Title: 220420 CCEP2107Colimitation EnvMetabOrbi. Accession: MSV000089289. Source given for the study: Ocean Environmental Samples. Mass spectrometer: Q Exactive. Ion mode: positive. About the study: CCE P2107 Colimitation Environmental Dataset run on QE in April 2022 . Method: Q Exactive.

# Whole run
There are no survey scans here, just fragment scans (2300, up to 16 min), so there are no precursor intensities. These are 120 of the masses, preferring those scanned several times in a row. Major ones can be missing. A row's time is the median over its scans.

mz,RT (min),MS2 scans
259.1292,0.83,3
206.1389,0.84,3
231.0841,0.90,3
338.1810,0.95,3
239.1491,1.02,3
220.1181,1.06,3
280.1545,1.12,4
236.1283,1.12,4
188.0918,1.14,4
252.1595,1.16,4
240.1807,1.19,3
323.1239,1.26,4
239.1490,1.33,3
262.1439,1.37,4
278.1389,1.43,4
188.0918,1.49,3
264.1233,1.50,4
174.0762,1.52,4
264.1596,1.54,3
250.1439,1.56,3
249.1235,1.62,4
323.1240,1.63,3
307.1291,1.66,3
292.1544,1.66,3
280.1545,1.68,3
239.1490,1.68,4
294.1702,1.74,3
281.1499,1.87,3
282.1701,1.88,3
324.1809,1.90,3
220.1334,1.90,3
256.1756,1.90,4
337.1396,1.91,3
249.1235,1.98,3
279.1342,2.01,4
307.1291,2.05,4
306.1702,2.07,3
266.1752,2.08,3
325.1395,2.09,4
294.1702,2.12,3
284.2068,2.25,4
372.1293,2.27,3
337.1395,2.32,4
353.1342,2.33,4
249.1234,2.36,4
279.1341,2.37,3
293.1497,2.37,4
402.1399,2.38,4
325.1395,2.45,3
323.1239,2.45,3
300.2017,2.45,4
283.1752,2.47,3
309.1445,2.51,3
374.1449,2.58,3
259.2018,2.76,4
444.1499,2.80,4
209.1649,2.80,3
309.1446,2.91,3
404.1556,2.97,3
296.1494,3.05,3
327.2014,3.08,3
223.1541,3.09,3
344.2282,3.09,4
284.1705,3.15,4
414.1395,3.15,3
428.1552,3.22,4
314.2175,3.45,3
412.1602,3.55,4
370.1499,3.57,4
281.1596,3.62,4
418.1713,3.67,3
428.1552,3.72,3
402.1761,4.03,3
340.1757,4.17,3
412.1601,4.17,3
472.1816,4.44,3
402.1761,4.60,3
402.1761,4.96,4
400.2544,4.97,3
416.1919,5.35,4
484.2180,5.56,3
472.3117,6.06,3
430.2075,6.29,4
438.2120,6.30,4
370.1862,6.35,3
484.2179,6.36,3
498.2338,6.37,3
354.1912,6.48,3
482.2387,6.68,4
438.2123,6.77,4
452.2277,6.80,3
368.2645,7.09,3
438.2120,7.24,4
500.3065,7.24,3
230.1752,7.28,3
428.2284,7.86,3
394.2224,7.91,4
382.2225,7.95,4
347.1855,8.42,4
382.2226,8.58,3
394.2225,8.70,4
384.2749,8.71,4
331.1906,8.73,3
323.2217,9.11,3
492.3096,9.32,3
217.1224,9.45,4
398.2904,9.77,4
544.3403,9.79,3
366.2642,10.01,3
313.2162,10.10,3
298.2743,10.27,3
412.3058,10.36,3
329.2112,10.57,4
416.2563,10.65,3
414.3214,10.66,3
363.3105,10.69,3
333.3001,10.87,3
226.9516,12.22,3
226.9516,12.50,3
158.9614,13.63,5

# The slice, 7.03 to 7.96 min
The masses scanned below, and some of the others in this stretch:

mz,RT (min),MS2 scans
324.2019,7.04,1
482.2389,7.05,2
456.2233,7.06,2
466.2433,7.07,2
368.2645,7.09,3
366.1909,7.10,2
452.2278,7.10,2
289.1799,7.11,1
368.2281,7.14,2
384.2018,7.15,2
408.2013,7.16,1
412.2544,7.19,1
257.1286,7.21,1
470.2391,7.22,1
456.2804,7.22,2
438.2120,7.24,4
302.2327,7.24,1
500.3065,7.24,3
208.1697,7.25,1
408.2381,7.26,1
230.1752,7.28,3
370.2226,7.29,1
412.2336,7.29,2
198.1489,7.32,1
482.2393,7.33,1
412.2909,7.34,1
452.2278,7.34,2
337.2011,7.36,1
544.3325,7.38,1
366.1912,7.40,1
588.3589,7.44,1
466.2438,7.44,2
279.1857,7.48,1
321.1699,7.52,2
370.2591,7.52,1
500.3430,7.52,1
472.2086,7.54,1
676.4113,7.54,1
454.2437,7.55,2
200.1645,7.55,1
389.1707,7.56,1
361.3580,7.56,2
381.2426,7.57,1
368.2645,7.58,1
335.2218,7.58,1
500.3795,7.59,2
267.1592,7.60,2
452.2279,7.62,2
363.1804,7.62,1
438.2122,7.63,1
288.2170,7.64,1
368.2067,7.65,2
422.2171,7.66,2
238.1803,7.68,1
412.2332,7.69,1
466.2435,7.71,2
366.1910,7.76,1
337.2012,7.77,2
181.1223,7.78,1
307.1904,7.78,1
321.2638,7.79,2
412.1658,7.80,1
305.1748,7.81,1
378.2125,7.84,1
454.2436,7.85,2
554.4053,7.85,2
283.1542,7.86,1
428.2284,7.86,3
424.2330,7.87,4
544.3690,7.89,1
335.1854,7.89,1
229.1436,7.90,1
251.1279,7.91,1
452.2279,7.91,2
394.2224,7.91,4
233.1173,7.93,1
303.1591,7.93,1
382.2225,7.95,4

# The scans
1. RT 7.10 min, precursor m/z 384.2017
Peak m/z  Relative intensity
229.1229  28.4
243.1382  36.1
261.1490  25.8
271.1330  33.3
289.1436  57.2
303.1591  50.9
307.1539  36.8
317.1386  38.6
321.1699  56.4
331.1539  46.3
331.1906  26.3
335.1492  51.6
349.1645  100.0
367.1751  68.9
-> Ion C19H30NO7+, likely [M+NH4]+ of C19H26O7; structure open.
Peak assignments: 367.1751 C19H27O7+ (NH3 lost) | 349.1645 C19H25O6+ (H2O + NH3 lost) | 335.1492 C18H23O6+ | 331.1539 C19H23O5+ (2 H2O + NH3 lost) | 321.1699 C18H25O5+ (CH5NO2 lost) | 317.1386 C18H21O5+ | 307.1539 C17H23O5+ (C2H7NO2 lost) | 303.1591 C18H23O4+ | 289.1436 C17H21O4+ | 271.1330 C17H19O3+ | 261.1490 C16H21O3+ (C3H9NO4 lost) | 243.1382 C16H19O2+

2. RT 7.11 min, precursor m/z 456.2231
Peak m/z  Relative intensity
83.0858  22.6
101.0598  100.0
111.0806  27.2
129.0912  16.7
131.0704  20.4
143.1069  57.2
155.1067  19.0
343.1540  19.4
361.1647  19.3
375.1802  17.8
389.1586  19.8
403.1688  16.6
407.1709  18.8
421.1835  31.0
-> Ion C22H34NO9+, likely [M+NH4]+ of C22H30O9; structure open.
Peak assignments: 407.1709 C21H27O8+ | 375.1802 C21H27O6+ | 361.1647 C20H25O6+ | 343.1540 C20H23O5+ | 155.1067 C9H15O2+ | 143.1069 C8H15O2+ | 131.0704 C6H11O3+ | 129.0912 C7H13O2+ | 111.0806 C7H11O+ | 101.0598 C5H9O2+ | 83.0858 C6H11+

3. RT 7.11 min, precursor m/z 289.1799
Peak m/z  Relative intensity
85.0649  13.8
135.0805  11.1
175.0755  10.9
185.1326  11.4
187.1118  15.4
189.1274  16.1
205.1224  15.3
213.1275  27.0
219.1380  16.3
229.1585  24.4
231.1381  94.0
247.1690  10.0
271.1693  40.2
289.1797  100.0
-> Composition C18H25O3+; not identified further.
Peak assignments: 289.1797 C18H25O3+ (precursor) | 271.1693 C18H23O2+ (H2O lost) | 247.1690 C16H23O2+ (C2H2O lost) | 231.1381 C15H19O2+ (C3H6O lost) | 229.1585 C16H21O+ (C2H4O2 lost) | 219.1380 C14H19O2+ (C4H6O lost) | 213.1275 C15H17O+ (C3H8O2 lost) | 205.1224 C13H17O2+ (C5H8O lost) | 189.1274 C13H17O+ (C5H8O2 lost) | 187.1118 C13H15O+ (C5H10O2 lost) | 185.1326 C14H17+ (C4H8O3 lost) | 175.0755 C11H11O2+ (C7H14O lost) | 135.0805 C9H11O+ (C9H14O2 lost) | 85.0649 C5H9O+

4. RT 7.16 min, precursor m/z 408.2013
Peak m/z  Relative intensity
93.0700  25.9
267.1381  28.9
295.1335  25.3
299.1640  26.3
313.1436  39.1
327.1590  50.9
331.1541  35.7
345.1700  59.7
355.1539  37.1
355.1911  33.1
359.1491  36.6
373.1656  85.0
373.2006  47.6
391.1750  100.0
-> Ion C21H30NO7+, likely [M+NH4]+ of C21H26O7; structure open.
Peak assignments: 391.1750 C21H27O7+ (NH3 lost) | 373.1656 C21H25O6+ (H2O + NH3 lost) | 359.1491 C20H23O6+ | 355.1539 C21H23O5+ (2 H2O + NH3 lost) | 345.1700 C20H25O5+ (CH5NO2 lost) | 331.1541 C19H23O5+ (C2H7NO2 lost) | 327.1590 C20H23O4+ | 313.1436 C19H21O4+ | 299.1640 C19H23O3+ (C2H7NO4 lost) | 295.1335 C19H19O3+ | 267.1381 C18H19O2+ | 93.0700 C7H9+

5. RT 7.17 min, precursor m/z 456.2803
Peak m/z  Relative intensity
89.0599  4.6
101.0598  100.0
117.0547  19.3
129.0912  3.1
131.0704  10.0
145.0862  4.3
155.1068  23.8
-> Ion C20H42NO10+, likely [M+NH4]+ of C20H38O10; structure open.
Peak assignments: 155.1068 C9H15O2+ | 145.0862 C7H13O3+ | 131.0704 C6H11O3+ | 117.0547 C5H9O3+ | 101.0598 C5H9O2+ | 89.0599 C4H9O2+

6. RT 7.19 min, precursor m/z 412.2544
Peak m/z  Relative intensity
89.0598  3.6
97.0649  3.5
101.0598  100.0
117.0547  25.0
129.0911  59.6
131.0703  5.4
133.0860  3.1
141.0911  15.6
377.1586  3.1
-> Ion C18H38NO9+, likely [M+NH4]+ of C18H34O9; structure open. Class: Carboxylic acids and derivatives.
Peak assignments: 141.0911 C8H13O2+ | 131.0703 C6H11O3+ | 129.0911 C7H13O2+ | 117.0547 C5H9O3+ | 101.0598 C5H9O2+

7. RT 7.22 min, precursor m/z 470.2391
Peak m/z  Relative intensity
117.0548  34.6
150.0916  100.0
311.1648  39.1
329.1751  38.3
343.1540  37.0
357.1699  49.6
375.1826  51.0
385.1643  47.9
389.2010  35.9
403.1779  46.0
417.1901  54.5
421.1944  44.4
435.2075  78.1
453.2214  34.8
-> Composition C23H36NO9+; not identified further.
Peak assignments: 417.1901 C23H29O7+ (2 H2O + NH3 lost) | 385.1643 C22H25O6+ | 357.1699 C21H25O5+ | 343.1540 C20H23O5+ | 329.1751 C20H25O4+ | 311.1648 C20H23O3+ | 150.0916 C9H12NO+ | 117.0548 C5H9O3+

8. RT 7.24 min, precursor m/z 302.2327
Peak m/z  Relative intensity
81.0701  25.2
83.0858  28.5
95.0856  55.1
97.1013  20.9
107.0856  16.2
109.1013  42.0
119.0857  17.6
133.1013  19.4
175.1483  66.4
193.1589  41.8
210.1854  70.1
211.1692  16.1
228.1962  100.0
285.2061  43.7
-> Composition C16H32NO4+; not identified further.
Peak assignments: 285.2061 C16H29O4+ (NH3 lost) | 228.1962 C13H26NO2+ (C3H6O2 lost) | 211.1692 C13H23O2+ (C3H9NO2 lost) | 210.1854 C13H24NO+ (C3H8O3 lost) | 193.1589 C13H21O+ | 175.1483 C13H19+ | 133.1013 C10H13+ | 119.0857 C9H11+ | 109.1013 C8H13+ (C8H19NO4 lost) | 107.0856 C8H11+ | 97.1013 C7H13+ | 95.0856 C7H11+ | 83.0858 C6H11+ | 81.0701 C6H9+

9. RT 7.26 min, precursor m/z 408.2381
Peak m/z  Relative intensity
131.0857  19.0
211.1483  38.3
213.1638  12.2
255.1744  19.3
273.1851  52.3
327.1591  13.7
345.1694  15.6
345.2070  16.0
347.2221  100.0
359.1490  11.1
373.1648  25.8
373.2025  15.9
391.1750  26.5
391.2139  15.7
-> Ion C22H34NO6+, likely [M+NH4]+ of C22H30O6; structure open.
Peak assignments: 347.2221 C21H31O4+ (CH3NO2 lost) | 345.2070 C21H29O4+ (CH5NO2 lost) | 345.1694 C20H25O5+ | 327.1591 C20H23O4+ | 273.1851 C18H25O2+ (C4H9NO4 lost) | 255.1744 C18H23O+ (C4H11NO5 lost) | 213.1638 C16H21+ (C6H13NO6 lost) | 211.1483 C16H19+ (C6H15NO6 lost) | 131.0857 C10H11+

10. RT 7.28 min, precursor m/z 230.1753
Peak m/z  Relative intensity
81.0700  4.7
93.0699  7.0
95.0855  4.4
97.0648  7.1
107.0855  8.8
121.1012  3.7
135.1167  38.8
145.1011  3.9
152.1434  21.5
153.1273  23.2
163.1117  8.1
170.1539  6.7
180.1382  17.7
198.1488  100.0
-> Ion C12H24NO3+, likely [M+H]+ of C12H23NO3; structure open. Class: Fatty Acyls.
Peak assignments: 198.1488 C11H20NO2+ (CH4O lost) | 180.1382 C11H18NO+ | 170.1539 C10H20NO+ (C2H4O2 lost) | 163.1117 C11H15O+ | 153.1273 C10H17O+ (C2H7NO2 lost) | 152.1434 C10H18N+ (C2H6O3 lost) | 135.1167 C10H15+ | 107.0855 C8H11+ | 97.0648 C6H9O+ (C6H15NO2 lost) | 95.0855 C7H11+ (C5H13NO3 lost) | 93.0699 C7H9+ | 81.0700 C6H9+ (C6H15NO3 lost)

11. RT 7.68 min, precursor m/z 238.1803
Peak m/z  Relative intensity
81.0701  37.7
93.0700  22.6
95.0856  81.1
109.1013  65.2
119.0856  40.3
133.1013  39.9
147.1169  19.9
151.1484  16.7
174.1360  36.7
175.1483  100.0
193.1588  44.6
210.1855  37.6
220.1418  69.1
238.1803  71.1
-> Composition C14H24NO2+; not identified further.
Peak assignments: 238.1803 C14H24NO2+ (precursor) | 210.1855 C13H24NO+ (CO lost) | 193.1588 C13H21O+ (CH3NO lost) | 175.1483 C13H19+ (CH5NO2 lost) | 151.1484 C11H19+ (C3H5NO2 lost) | 147.1169 C11H15+ (C3H9NO2 lost) | 133.1013 C10H13+ (C4H11NO2 lost) | 119.0856 C9H11+ (C5H13NO2 lost) | 109.1013 C8H13+ (C6H11NO2 lost) | 95.0856 C7H11+ (C7H13NO2 lost) | 93.0700 C7H9+ (C7H15NO2 lost) | 81.0701 C6H9+ (C8H15NO2 lost)

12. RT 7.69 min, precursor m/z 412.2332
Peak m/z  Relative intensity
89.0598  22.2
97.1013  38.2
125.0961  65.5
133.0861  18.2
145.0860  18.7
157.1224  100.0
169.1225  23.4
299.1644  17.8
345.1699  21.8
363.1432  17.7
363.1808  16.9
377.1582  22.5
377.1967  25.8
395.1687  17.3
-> Ion C21H34NO7+, likely [M+NH4]+ of C21H30O7; structure open.
Chance of each structure for C21H30O7 [M+NH4]+: 0.08 Nigakilactone M, COC1=CC(C)C2CC3OC(=O)CC4(O)C(C)C(O)C(O)C(C2(C)C1=O)C34C | 0.05 COC(=O)C(C)CCCC(C)C1c2cc(C(=O)O)c(O)c(O)c2C(C)CC1O | 0.87 other
Peak assignments: 377.1967 C21H29O6+ (H2O + NH3 lost) | 363.1808 C20H27O6+ | 345.1699 C20H25O5+ | 299.1644 C19H23O3+ | 169.1225 C10H17O2+ | 157.1224 C9H17O2+ | 145.0860 C7H13O3+ | 133.0861 C6H13O3+ | 125.0961 C8H13O+ | 97.1013 C7H13+ | 89.0598 C4H9O2+

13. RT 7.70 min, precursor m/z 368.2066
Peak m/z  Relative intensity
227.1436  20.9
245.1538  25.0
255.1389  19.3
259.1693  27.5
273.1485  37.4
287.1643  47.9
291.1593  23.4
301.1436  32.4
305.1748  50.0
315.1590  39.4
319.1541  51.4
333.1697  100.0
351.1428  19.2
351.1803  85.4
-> Ion C19H30NO6+, likely [M+NH4]+ of C19H26O6; structure open.
Peak assignments: 351.1803 C19H27O6+ (NH3 lost) | 333.1697 C19H25O5+ (H2O + NH3 lost) | 319.1541 C18H23O5+ | 315.1590 C19H23O4+ (2 H2O + NH3 lost) | 305.1748 C18H25O4+ (CH5NO2 lost) | 301.1436 C18H21O4+ | 291.1593 C17H23O4+ (C2H7NO2 lost) | 287.1643 C18H23O3+ | 273.1485 C17H21O3+ | 259.1693 C17H23O2+ (C2H7NO4 lost) | 255.1389 C17H19O2+ | 245.1538 C16H21O2+ (C3H9NO4 lost) | 227.1436 C16H19O+

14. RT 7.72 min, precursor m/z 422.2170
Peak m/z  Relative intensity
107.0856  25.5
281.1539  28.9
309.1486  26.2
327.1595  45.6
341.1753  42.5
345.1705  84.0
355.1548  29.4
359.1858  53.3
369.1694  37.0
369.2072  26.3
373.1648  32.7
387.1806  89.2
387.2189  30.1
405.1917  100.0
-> Ion C22H32NO7+, likely [M+NH4]+ of C22H28O7; structure open.
Peak assignments: 405.1917 C22H29O7+ (NH3 lost) | 387.1806 C22H27O6+ (H2O + NH3 lost) | 373.1648 C21H25O6+ | 369.1694 C22H25O5+ (2 H2O + NH3 lost) | 359.1858 C21H27O5+ (CH5NO2 lost) | 355.1548 C21H23O5+ | 345.1705 C20H25O5+ (C2H7NO2 lost) | 341.1753 C21H25O4+ | 327.1595 C20H23O4+ | 309.1486 C20H21O3+ | 281.1539 C19H21O2+ | 107.0856 C8H11+

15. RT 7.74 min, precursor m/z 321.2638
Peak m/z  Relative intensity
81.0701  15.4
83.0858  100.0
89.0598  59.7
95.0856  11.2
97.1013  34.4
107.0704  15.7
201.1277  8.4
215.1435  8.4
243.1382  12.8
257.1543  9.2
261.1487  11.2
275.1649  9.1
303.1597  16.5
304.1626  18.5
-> Ion C17H37O5+, likely [M+H]+ of C17H36O5; structure open.
Peak assignments: 107.0704 C4H11O3+ | 97.1013 C7H13+ | 95.0856 C7H11+ | 83.0858 C6H11+ | 81.0701 C6H9+

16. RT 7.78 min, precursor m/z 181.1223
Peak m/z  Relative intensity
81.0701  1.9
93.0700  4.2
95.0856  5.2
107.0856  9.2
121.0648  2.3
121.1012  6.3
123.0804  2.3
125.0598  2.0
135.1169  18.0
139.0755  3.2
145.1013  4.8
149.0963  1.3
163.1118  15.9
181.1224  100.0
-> [M+H]+, C11H16O2, CC1(C)CCCC2(C)OC(=O)C=C12, Dihydroactinidiolide [level 2] Regioisomers cannot be ruled out by MS2. Class: Organoheterocyclic compounds > Benzofurans.
Peak assignments: 181.1224 C11H17O2+ (precursor) | 163.1118 C11H15O+ (H2O lost) | 145.1013 C11H13+ (2 H2O lost) | 139.0755 C8H11O2+ (C3H6 lost) | 135.1169 C10H15+ (CH2O2 lost) | 125.0598 C7H9O2+ (C4H8 lost) | 123.0804 C8H11O+ (C3H6O lost) | 121.1012 C9H13+ (C2H4O2 lost) | 121.0648 C8H9O+ (C3H8O lost) | 107.0856 C8H11+ (C3H6O2 lost) | 95.0856 C7H11+ (C4H6O2 lost) | 93.0700 C7H9+ (C4H8O2 lost) | 81.0701 C6H9+ (C5H8O2 lost)

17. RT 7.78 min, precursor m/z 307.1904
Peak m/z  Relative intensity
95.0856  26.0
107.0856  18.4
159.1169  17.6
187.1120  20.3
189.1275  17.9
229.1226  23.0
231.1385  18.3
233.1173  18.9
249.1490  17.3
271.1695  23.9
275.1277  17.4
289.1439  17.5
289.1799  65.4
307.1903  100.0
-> Composition C18H27O4+; not identified further.
Peak assignments: 307.1903 C18H27O4+ (precursor) | 289.1799 C18H25O3+ (H2O lost) | 271.1695 C18H23O2+ (2 H2O lost) | 249.1490 C15H21O3+ (C3H6O lost) | 233.1173 C14H17O3+ (C4H10O lost) | 231.1385 C15H19O2+ (C3H8O2 lost) | 229.1226 C15H17O2+ | 189.1275 C13H17O+ (C5H10O3 lost) | 187.1120 C13H15O+ (C5H12O3 lost) | 159.1169 C12H15+ (C6H12O4 lost) | 107.0856 C8H11+ | 95.0856 C7H11+

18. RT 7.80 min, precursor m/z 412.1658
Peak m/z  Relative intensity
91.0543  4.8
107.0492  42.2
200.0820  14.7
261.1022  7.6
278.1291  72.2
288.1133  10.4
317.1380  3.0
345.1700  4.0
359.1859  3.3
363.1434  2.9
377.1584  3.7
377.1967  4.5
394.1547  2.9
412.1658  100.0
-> Level 3: C25H21N3O3 | [M+H]+ | Coelenteramide or isomer | O=C(Cc1ccc(O)cc1)Nc1ncc(-c2ccc(O)cc2)nc1Cc1ccccc1. Belongs to Benzenoids > Benzene and substituted derivatives.
Peak assignments: 412.1658 C25H22N3O3+ (precursor) | 394.1547 C25H20N3O2+ (H2O lost) | 288.1133 C18H14N3O+ (C7H8O2 lost) | 278.1291 C17H16N3O+ (C8H6O2 lost) | 261.1022 C17H13N2O+ (C8H9NO2 lost) | 200.0820 C11H10N3O+ | 107.0492 C7H7O+ | 91.0543 C7H7+

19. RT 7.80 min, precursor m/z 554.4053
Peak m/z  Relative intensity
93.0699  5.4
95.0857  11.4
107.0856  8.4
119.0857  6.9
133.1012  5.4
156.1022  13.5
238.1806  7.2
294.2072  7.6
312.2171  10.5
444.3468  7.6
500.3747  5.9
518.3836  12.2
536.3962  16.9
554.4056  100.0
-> Composition C31H56NO7+; not identified further.
Peak assignments: 554.4056 C31H56NO7+ (precursor) | 536.3962 C31H54NO6+ (H2O lost) | 518.3836 C31H52NO5+ (2 H2O lost) | 500.3747 C31H50NO4+ (3 H2O lost) | 444.3468 C28H46NO3+ | 312.2171 C17H30NO4+ | 294.2072 C17H28NO3+ | 238.1806 C14H24NO2+ | 156.1022 C8H14NO2+ | 133.1012 C10H13+ | 119.0857 C9H11+ | 107.0856 C8H11+ | 95.0857 C7H11+ | 93.0699 C7H9+

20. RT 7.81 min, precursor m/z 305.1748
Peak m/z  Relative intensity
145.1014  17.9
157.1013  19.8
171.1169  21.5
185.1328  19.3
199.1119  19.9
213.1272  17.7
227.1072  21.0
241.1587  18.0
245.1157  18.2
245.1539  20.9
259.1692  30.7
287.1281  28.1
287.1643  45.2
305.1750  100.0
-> Composition C18H25O4+; not identified further.
Peak assignments: 305.1750 C18H25O4+ (precursor) | 287.1643 C18H23O3+ (H2O lost) | 259.1692 C17H23O2+ (CH2O2 lost) | 245.1539 C16H21O2+ (C2H4O2 lost) | 241.1587 C17H21O+ (CH2O2 + H2O lost) | 227.1072 C15H15O2+ | 213.1272 C15H17O+ (C3H8O3 lost) | 199.1119 C14H15O+ (C4H10O3 lost) | 185.1328 C14H17+ (C4H8O4 lost) | 171.1169 C13H15+ (C5H10O4 lost) | 157.1013 C12H13+ (C6H12O4 lost) | 145.1014 C11H13+ (C7H12O4 lost)

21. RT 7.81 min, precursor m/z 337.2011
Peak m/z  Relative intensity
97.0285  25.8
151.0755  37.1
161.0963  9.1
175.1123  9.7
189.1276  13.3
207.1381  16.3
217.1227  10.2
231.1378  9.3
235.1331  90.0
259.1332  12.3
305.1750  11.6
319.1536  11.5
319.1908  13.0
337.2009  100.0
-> Ion C19H29O5+, likely [M+H]+ of C19H28O5; structure open.
Peak assignments: 337.2009 C19H29O5+ (precursor) | 319.1908 C19H27O4+ (H2O lost) | 305.1750 C18H25O4+ (CH4O lost) | 259.1332 C16H19O3+ | 235.1331 C14H19O3+ (C5H10O2 lost) | 231.1378 C15H19O2+ (C4H10O3 lost) | 217.1227 C14H17O2+ (C5H12O3 lost) | 207.1381 C13H19O2+ (C6H10O3 lost) | 189.1276 C13H17O+ (C6H12O4 lost) | 175.1123 C12H15O+ (C7H14O4 lost) | 161.0963 C11H13O+ (C8H16O4 lost) | 151.0755 C9H11O2+ (C10H18O3 lost) | 97.0285 C5H5O2+

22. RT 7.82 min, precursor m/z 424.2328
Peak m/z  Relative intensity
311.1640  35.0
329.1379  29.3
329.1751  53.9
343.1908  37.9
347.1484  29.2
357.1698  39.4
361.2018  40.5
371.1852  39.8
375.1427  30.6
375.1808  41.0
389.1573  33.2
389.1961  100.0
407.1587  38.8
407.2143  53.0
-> Ion C22H34NO7+, likely [M+NH4]+ of C22H30O7; structure open.
Peak assignments: 389.1961 C22H29O6+ (H2O + NH3 lost) | 375.1808 C21H27O6+ | 371.1852 C22H27O5+ (2 H2O + NH3 lost) | 361.2018 C21H29O5+ (CH5NO2 lost) | 357.1698 C21H25O5+ | 347.1484 C19H23O6+ | 343.1908 C21H27O4+ | 329.1751 C20H25O4+ | 329.1379 C19H21O5+ | 311.1640 C20H23O3+

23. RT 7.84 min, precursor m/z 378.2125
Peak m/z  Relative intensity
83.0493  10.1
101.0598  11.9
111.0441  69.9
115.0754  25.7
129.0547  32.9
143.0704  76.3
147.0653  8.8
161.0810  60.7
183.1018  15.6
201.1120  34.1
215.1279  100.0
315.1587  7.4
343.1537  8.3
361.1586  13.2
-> Ion C17H32NO8+, likely [M+NH4]+ of C17H28O8; structure open. Class: Carboxylic acids and derivatives.
Chance of each structure for C17H28O8 [M+NH4]+: 0.07 COC(=O)CCCCC(=O)OCCCCOC(=O)CCCCC(=O)O (in silico) | 0.04 O=C(O)CCCCCC(=O)OCCCCOC(=O)CCCCC(=O)O (in silico) | 0.89 other
Peak assignments: 215.1279 C11H19O4+ (C6H13NO4 lost) | 201.1120 C10H17O4+ (C7H15NO4 lost) | 183.1018 C10H15O3+ (C7H17NO5 lost) | 161.0810 C7H13O4+ | 147.0653 C6H11O4+ | 143.0704 C7H11O3+ | 129.0547 C6H9O3+ | 115.0754 C6H11O2+ | 111.0441 C6H7O2+ | 101.0598 C5H9O2+ | 83.0493 C5H7O+

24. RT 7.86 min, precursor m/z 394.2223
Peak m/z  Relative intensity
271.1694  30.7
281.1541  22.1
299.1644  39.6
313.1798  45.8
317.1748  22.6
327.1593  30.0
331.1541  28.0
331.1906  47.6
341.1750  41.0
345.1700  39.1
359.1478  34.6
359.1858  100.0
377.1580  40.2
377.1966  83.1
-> Ion C21H32NO6+, likely [M+NH4]+ of C21H28O6; structure open.
Peak assignments: 377.1966 C21H29O6+ (NH3 lost) | 359.1858 C21H27O5+ (H2O + NH3 lost) | 345.1700 C20H25O5+ | 341.1750 C21H25O4+ (2 H2O + NH3 lost) | 331.1906 C20H27O4+ (CH5NO2 lost) | 331.1541 C19H23O5+ | 327.1593 C20H23O4+ | 317.1748 C19H25O4+ (C2H7NO2 lost) | 313.1798 C20H25O3+ | 299.1644 C19H23O3+ | 281.1541 C19H21O2+ | 271.1694 C18H23O2+ (C3H9NO4 lost)

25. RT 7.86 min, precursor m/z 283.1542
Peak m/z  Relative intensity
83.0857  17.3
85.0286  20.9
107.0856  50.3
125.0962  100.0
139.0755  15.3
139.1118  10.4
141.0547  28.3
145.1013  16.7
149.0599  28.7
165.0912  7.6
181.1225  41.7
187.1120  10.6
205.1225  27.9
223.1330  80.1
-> Composition C15H23O5+; not identified further.
Peak assignments: 223.1330 C13H19O3+ (C2H4O2 lost) | 205.1225 C13H17O2+ (C2H6O3 lost) | 187.1120 C13H15O+ | 181.1225 C11H17O2+ (C4H6O3 lost) | 165.0912 C10H13O2+ (C5H10O3 lost) | 149.0599 C9H9O2+ (C6H14O3 lost) | 145.1013 C11H13+ (C4H10O5 lost) | 141.0547 C7H9O3+ (C8H14O2 lost) | 139.1118 C9H15O+ (C6H8O4 lost) | 139.0755 C8H11O2+ (C7H12O3 lost) | 125.0962 C8H13O+ (C7H10O4 lost) | 107.0856 C8H11+ (C7H12O5 lost) | 85.0286 C4H5O2+ (C11H18O3 lost) | 83.0857 C6H11+

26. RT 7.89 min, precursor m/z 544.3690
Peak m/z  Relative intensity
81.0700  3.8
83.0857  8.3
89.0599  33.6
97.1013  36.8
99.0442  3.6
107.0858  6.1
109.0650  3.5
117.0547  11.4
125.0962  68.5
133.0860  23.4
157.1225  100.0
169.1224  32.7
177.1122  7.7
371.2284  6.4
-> Ion C25H54NO11+, likely [M+NH4]+ of C25H50O11; structure open. Class: Fatty Acyls.
Peak assignments: 371.2284 C16H35O9+ (C9H19NO2 lost) | 177.1122 C8H17O4+ | 169.1224 C10H17O2+ | 157.1225 C9H17O2+ | 133.0860 C6H13O3+ | 125.0962 C8H13O+ | 117.0547 C5H9O3+ | 107.0858 C8H11+ | 97.1013 C7H13+ | 89.0599 C4H9O2+ | 83.0857 C6H11+

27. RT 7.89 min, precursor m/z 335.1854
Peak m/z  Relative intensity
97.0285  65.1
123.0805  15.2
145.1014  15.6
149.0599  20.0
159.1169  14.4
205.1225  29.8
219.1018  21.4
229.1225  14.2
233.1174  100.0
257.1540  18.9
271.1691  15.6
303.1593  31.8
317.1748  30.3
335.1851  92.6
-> Composition C19H27O5+; not identified further.
Peak assignments: 335.1851 C19H27O5+ (precursor) | 317.1748 C19H25O4+ (H2O lost) | 303.1593 C18H23O4+ (CH4O lost) | 271.1691 C18H23O2+ (CH2O2 + H2O lost) | 257.1540 C17H21O2+ (C2H6O3 lost) | 233.1174 C14H17O3+ (C5H10O2 lost) | 229.1225 C15H17O2+ (C4H10O3 lost) | 219.1018 C13H15O3+ (C6H12O2 lost) | 205.1225 C13H17O2+ (C6H10O3 lost) | 159.1169 C12H15+ (C7H12O5 lost) | 149.0599 C9H9O2+ (C10H18O3 lost) | 145.1014 C11H13+ (C8H14O5 lost) | 123.0805 C8H11O+ | 97.0285 C5H5O2+

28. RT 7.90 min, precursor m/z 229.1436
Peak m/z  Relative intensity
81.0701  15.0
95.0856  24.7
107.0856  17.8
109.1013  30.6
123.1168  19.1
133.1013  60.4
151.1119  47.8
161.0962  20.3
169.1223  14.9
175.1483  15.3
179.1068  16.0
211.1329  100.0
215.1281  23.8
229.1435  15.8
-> Ion C12H21O4+, likely [M+H]+ of C12H20O4; structure open.
Peak assignments: 229.1435 C12H21O4+ (precursor) | 215.1281 C11H19O4+ (CH2 lost) | 211.1329 C12H19O3+ (H2O lost) | 179.1068 C11H15O2+ | 169.1223 C10H17O2+ (C2H4O2 lost) | 161.0962 C11H13O+ | 151.1119 C10H15O+ (C2H6O3 lost) | 133.1013 C10H13+ | 123.1168 C9H15+ (C3H6O4 lost) | 109.1013 C8H13+ (C4H8O4 lost) | 107.0856 C8H11+ (C4H10O4 lost) | 95.0856 C7H11+ (C5H10O4 lost) | 81.0701 C6H9+ (C6H12O4 lost)

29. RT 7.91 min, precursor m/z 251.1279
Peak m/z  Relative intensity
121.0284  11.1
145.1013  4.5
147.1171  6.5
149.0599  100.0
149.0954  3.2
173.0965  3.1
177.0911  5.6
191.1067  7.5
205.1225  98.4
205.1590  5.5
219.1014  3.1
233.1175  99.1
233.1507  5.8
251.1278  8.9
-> Ion C14H19O4+, likely [M+H]+ of C14H18O4; structure open. Class: Organooxygen compounds.
Chance of each structure for C14H18O4 [M+H]+: 0.22 5-(4-ethoxyphenyl)-3-methyl-5-oxopentanoic acid, CCOc1ccc(C(=O)CC(C)CC(=O)O)cc1 | 0.17 6-(4-ethoxyphenyl)-6-oxohexanoic acid, CCOc1ccc(C(=O)CCCCC(=O)O)cc1 | 0.61 other
Peak assignments: 251.1278 C14H19O4+ (precursor) | 233.1175 C14H17O3+ (H2O lost) | 205.1225 C13H17O2+ (CH2O2 lost) | 191.1067 C12H15O2+ (C2H4O2 lost) | 177.0911 C11H13O2+ (C3H6O2 lost) | 149.0599 C9H9O2+ (C5H10O2 lost) | 147.1171 C11H15+ (C3H4O4 lost) | 145.1013 C11H13+ (C3H6O4 lost) | 121.0284 C7H5O2+ (C7H14O2 lost)

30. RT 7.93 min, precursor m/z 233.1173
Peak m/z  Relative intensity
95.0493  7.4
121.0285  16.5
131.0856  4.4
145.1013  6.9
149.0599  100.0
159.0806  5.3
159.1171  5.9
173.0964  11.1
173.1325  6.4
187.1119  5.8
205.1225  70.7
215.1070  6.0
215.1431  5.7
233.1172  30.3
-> Comes out with scan 29, and the two masses fit one molecule, C14H18O4, as [M+H]+ there and [M+H-H2O]+ here. That would make the ion C14H17O3+.
Peak assignments: 233.1172 C14H17O3+ (precursor) | 215.1070 C14H15O2+ (H2O lost) | 205.1225 C13H17O2+ (CO lost) | 187.1119 C13H15O+ (CH2O2 lost) | 173.0964 C12H13O+ (C2H4O2 lost) | 159.1171 C12H15+ (C2H2O3 lost) | 159.0806 C11H11O+ (C3H6O2 lost) | 149.0599 C9H9O2+ (C5H8O lost) | 145.1013 C11H13+ (C3H4O3 lost) | 131.0856 C10H11+ (C4H6O3 lost) | 121.0285 C7H5O2+ (C7H12O lost) | 95.0493 C6H7O+ (C8H10O2 lost)

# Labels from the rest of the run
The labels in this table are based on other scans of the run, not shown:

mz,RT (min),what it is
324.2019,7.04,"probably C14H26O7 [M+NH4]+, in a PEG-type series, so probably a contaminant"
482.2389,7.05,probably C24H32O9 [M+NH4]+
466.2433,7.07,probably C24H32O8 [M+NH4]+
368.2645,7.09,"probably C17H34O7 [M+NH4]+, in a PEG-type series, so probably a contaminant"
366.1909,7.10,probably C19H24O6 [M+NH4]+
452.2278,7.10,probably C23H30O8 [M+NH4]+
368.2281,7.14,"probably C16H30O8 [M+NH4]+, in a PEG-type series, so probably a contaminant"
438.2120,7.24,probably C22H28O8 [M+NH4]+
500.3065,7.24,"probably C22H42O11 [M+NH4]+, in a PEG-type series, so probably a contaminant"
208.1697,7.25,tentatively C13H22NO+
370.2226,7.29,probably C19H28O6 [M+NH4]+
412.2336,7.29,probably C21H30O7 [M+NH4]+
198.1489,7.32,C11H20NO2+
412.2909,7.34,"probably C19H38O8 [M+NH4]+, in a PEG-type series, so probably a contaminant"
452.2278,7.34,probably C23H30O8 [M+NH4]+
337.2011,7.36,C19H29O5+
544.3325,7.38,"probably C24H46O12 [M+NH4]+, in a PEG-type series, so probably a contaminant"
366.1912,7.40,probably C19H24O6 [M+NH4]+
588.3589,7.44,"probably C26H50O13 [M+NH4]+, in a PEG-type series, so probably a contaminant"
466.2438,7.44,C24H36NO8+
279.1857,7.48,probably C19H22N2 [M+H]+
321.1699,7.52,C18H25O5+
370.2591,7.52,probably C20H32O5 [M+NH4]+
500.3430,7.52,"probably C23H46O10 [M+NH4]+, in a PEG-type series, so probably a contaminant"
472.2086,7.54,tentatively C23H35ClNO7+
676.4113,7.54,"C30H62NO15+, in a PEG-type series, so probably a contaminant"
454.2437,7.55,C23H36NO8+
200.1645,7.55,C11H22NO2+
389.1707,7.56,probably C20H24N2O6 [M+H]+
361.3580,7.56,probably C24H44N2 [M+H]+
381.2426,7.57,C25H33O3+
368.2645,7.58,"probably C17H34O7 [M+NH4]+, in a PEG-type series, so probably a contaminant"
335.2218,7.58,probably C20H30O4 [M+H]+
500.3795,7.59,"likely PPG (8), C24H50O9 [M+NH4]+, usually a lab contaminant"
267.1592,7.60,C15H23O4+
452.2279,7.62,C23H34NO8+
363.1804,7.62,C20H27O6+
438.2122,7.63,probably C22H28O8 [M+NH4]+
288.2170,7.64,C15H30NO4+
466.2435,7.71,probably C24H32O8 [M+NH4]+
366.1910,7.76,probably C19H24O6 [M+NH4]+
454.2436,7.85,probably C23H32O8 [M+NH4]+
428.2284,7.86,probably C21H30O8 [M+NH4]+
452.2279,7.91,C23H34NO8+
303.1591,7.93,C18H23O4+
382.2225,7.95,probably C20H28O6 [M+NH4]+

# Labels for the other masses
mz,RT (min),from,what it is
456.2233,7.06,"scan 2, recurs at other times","probably C22H30O9 [M+NH4]+ (perhaps background, or a peak's tail)"
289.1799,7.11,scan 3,C18H25O3+
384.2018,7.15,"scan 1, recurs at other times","probably C19H26O7 [M+NH4]+ (perhaps background, or a peak's tail)"
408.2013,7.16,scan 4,probably C21H26O7 [M+NH4]+
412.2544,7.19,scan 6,"probably C18H34O9 [M+NH4]+, in a PEG-type series, so probably a contaminant"
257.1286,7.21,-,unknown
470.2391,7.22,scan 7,C23H36NO9+
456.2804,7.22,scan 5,"probably C20H38O10 [M+NH4]+, in a PEG-type series, so probably a contaminant"
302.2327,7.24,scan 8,C16H32NO4+
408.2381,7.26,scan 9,probably C22H30O6 [M+NH4]+
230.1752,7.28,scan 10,probably C12H23NO3 [M+H]+
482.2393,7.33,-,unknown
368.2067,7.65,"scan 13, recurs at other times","probably C19H26O6 [M+NH4]+ (perhaps background, or a peak's tail)"
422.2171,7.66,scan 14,probably C22H28O7 [M+NH4]+
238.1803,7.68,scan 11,C14H24NO2+
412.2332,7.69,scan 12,probably C21H30O7 [M+NH4]+
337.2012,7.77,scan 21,probably C19H28O5 [M+H]+
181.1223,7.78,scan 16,"putatively Dihydroactinidiolide, C11H16O2 [M+H]+"
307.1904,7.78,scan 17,C18H27O4+
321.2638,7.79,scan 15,probably C17H36O5 [M+H]+
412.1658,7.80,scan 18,"tentatively Coelenteramide or an isomer, C25H21N3O3 [M+H]+"
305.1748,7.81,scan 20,C18H25O4+
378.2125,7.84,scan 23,probably C17H28O8 [M+NH4]+
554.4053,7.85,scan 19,C31H56NO7+
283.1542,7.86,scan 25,C15H23O5+
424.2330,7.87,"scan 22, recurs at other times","probably C22H30O7 [M+NH4]+ (perhaps background, or a peak's tail)"
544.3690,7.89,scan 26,"probably C25H50O11 [M+NH4]+, in a PEG-type series, so probably a contaminant"
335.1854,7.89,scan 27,C19H27O5+
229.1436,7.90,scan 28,probably C12H20O4 [M+H]+
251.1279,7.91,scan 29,probably C14H18O4 [M+H]+
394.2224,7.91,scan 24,probably C21H28O6 [M+NH4]+
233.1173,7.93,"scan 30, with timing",probably [M+H-H2O]+ of the molecule that gives 251.1279 (C14H18O4)

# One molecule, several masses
- At 7.91 min, 2 masses probably come from one molecule, C14H18O4: 251.1279 [M+H]+ and 233.1173 [M+H-H2O]+.